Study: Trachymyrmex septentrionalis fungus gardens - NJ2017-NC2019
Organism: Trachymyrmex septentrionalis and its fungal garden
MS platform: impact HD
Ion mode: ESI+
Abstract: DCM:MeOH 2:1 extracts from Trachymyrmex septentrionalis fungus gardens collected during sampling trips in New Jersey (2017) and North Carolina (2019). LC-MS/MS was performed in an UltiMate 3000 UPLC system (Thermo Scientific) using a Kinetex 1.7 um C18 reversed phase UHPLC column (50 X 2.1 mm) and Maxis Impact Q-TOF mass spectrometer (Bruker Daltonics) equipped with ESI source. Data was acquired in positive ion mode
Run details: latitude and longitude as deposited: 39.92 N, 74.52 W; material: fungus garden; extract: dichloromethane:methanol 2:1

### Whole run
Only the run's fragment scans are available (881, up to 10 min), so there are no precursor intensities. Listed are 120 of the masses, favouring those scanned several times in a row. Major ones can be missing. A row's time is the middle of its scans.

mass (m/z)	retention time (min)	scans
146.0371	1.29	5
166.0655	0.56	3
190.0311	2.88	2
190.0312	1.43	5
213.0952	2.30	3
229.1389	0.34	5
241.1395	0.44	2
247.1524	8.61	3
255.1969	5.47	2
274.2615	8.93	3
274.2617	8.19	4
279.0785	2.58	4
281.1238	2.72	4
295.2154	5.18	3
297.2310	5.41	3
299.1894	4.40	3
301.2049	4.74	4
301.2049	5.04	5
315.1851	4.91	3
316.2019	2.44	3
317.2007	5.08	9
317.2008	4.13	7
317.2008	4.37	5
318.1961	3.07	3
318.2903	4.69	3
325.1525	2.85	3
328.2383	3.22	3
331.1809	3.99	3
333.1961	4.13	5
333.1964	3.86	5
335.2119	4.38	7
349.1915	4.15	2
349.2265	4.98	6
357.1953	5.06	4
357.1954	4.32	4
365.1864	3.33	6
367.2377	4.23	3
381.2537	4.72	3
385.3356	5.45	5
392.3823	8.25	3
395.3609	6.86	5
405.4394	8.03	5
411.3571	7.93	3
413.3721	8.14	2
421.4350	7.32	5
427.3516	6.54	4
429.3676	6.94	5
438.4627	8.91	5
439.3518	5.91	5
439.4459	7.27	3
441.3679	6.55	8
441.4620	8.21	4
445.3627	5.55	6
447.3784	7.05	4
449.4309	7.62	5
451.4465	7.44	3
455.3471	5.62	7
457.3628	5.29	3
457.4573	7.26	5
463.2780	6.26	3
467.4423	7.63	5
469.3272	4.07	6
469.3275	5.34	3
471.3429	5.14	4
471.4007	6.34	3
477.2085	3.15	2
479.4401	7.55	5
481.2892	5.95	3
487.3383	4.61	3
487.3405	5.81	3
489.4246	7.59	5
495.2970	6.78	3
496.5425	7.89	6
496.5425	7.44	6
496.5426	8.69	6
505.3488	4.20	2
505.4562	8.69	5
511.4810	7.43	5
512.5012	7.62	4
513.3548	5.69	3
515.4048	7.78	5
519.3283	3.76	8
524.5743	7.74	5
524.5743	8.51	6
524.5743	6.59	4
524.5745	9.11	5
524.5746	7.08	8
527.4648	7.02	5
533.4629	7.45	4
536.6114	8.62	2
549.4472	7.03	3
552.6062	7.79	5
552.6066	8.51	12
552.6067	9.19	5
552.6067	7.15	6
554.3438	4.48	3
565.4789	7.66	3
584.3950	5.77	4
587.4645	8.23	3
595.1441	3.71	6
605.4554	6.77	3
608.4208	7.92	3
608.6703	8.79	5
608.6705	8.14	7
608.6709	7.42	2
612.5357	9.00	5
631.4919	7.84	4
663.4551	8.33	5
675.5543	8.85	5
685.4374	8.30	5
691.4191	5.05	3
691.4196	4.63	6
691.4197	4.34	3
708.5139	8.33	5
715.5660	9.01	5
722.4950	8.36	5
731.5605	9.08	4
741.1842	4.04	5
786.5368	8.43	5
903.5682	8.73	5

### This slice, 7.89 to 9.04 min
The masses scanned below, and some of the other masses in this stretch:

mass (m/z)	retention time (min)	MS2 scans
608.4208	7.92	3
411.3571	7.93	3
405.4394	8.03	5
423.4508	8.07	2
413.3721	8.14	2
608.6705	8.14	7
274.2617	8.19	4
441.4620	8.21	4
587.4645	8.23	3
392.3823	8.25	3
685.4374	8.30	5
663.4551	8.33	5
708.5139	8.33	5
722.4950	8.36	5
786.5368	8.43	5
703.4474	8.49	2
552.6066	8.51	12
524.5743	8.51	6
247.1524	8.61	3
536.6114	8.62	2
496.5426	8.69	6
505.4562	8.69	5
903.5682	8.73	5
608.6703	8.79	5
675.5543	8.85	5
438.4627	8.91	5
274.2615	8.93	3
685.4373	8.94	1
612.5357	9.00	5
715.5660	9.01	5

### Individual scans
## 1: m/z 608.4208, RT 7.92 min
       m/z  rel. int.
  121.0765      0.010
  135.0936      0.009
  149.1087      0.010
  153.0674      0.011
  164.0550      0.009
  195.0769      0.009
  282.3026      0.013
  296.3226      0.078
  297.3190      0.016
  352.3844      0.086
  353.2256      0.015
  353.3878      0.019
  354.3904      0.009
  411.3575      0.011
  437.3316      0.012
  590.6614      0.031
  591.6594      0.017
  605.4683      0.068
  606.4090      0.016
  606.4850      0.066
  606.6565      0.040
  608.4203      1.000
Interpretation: Ion formula probably C36H60NNaO3P+. Another ion of the same compound would help confirm this.

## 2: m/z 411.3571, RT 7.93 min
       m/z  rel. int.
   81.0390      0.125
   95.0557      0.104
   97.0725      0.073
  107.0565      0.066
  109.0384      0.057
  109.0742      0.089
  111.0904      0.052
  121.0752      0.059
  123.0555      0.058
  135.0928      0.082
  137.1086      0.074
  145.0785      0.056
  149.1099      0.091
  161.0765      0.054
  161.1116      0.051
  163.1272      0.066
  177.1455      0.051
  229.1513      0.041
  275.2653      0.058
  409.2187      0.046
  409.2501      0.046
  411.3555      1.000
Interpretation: Fragments with one fitting formula: 123.0555 C6H7N2O+.

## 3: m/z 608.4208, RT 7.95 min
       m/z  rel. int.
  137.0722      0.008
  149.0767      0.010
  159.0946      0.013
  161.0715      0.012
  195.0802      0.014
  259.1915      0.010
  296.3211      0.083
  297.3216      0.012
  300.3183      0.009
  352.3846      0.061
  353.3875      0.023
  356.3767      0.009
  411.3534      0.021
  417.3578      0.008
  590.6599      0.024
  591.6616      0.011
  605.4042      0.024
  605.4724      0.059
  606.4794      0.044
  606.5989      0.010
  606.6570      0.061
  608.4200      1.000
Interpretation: Ion formula probably C36H60NNaO3P+. Another ion of the same compound would help confirm this.

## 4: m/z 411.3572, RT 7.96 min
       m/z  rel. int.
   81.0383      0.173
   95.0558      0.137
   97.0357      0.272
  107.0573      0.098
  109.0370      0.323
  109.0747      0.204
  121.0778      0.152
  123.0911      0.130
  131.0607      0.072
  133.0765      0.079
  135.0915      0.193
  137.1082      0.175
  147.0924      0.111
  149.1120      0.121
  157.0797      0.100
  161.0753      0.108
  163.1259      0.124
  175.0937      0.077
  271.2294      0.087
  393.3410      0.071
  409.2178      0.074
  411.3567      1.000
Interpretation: Fragments with one fitting formula: 135.0915 C8H11N2+, 131.0607 C8H7N2+.

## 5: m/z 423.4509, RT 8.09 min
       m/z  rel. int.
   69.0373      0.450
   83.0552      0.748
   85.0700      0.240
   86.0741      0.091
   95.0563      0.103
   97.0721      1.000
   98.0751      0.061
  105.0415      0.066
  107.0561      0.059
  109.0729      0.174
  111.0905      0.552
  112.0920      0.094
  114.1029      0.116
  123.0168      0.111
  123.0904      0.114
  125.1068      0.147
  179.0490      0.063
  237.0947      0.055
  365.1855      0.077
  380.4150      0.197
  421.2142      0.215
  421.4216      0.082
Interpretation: Fragments with one fitting formula: 125.1068 C7H13N2+, 114.1029 C5H12N3+.

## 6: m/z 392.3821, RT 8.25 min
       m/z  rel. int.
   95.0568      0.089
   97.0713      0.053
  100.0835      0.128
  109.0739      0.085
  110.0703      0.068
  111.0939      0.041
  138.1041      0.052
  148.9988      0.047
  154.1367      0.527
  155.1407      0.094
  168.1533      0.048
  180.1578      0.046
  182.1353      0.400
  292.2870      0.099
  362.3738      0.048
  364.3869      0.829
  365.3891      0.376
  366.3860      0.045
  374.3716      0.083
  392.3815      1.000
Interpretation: Precursor loses H2O to 374.3716, CO to 364.3869.

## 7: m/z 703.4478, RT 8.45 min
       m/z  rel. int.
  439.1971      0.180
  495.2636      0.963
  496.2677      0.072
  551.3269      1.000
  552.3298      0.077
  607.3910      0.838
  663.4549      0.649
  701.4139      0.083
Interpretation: Ion formula probably C42H65NaO5P+.
Peak formulas, by exact mass:
  m/z 663.4549 C42H64O4P+ loss of HNaO
  m/z 607.3910 C38H56O4P+ loss of C4H9NaO
  m/z 495.2636 C28H41NaO4P+

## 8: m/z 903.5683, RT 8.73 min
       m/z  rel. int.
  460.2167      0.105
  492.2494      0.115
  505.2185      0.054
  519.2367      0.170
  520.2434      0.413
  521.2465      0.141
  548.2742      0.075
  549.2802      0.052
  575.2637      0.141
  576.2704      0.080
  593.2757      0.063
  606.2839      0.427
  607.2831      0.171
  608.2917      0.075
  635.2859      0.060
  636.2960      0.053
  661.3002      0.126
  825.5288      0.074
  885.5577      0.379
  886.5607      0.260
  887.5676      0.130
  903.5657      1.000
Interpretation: Ion formula probably C55H75N4O7+. This spectrum alone may not be enough to confirm it.
Peak formulas, by exact mass:
  m/z 903.5657 C55H75N4O7+ precursor
  m/z 886.5607 C55H74N4O6+•
  m/z 661.3002 C39H41N4O6+
  m/z 636.2960 C39H42NO7+
  m/z 635.2859 C37H39N4O6+
  m/z 606.2839 C38H40NO6+
  m/z 593.2757 C35H37N4O5+
  m/z 576.2704 C32H38N3O7+
  m/z 575.2637 C35H35N4O4+
  m/z 548.2742 C31H38N3O6+
  m/z 520.2434 C29H34N3O6+
  m/z 519.2367 C31H35O7+
  m/z 492.2494 C28H34N3O5+

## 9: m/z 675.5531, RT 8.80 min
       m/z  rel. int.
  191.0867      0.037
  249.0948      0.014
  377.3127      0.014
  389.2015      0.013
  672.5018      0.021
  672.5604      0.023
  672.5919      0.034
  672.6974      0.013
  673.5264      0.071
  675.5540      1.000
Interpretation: Likely inorganic or metal-containing ion.

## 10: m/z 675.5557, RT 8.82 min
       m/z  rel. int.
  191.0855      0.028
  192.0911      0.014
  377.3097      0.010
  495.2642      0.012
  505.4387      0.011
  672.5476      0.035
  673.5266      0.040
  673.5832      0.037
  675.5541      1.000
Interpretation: Likely inorganic or metal-containing ion. A better scan would help confirm this.

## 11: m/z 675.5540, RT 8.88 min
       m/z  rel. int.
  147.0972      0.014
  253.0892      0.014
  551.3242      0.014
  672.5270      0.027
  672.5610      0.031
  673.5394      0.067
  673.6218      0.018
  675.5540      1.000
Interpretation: Likely inorganic or metal-containing ion. A better scan would help confirm this.

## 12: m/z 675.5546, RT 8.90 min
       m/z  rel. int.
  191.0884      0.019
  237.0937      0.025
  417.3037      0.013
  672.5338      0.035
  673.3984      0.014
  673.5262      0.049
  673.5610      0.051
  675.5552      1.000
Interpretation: Likely inorganic or metal-containing ion. A better scan would help confirm this.

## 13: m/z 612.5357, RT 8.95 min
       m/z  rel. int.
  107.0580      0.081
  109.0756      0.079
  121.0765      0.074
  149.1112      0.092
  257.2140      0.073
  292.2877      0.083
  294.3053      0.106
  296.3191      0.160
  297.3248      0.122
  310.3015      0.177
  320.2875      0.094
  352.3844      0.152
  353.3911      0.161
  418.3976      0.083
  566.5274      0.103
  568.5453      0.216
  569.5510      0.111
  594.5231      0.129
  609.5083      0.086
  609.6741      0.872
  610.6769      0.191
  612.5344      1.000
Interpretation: Precursor loses H2O to 594.5231, CO2 to 568.5453. Fragments with one fitting formula: 109.0756 C6H9N2+.

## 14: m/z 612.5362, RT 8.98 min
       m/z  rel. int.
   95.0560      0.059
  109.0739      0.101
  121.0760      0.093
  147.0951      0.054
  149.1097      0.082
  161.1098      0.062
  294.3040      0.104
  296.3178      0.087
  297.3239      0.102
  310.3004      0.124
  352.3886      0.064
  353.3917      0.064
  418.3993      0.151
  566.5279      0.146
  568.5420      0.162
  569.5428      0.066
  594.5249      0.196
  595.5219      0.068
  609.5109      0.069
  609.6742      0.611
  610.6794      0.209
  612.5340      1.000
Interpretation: Precursor loses H2O to 594.5249. Fragments with one fitting formula: 121.0760 C7H9N2+.

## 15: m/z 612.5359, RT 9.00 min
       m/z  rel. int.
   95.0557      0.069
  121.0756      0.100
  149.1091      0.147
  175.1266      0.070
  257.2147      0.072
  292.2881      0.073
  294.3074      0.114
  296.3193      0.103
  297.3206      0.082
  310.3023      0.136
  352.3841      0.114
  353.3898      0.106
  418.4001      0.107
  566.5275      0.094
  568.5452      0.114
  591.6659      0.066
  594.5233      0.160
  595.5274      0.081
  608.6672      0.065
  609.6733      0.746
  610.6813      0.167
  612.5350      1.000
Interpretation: Precursor loses H2O to 594.5233, CO2 to 568.5452. Fragments with one fitting formula: 121.0756 C7H9N2+.

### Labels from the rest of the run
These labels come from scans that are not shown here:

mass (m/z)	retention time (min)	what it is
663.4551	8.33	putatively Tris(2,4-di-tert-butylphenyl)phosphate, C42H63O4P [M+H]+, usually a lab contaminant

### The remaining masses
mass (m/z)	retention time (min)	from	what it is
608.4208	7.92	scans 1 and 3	tentatively C36H60NNaO3P+
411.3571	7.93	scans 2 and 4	unlabelled
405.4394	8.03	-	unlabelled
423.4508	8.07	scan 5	unlabelled
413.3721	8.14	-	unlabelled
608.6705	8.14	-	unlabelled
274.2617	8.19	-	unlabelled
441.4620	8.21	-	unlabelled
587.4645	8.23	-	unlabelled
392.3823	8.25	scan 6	unlabelled
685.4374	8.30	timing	probably [M+Na]+ of the molecule that gives 663.4551 (putatively Tris(2,4-di-tert-butylphenyl)phosphate), usually a lab contaminant
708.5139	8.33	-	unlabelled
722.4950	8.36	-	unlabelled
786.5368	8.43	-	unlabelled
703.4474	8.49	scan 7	tentatively C42H65NaO5P+
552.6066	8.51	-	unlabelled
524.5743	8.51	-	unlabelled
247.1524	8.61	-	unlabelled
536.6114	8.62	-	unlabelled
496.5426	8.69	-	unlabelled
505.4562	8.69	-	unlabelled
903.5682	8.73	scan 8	tentatively C55H75N4O7+
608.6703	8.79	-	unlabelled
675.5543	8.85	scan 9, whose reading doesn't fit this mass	unlabelled
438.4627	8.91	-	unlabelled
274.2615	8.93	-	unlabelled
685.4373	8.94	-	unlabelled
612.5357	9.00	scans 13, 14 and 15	unlabelled
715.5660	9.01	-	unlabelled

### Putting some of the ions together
- At 8.33 min, 2 masses probably come from one molecule, putatively Tris(2,4-di-tert-butylphenyl)phosphate (C42H63O4P), usually a lab contaminant: 663.4551 [M+H]+ and 685.4374 [M+Na]+.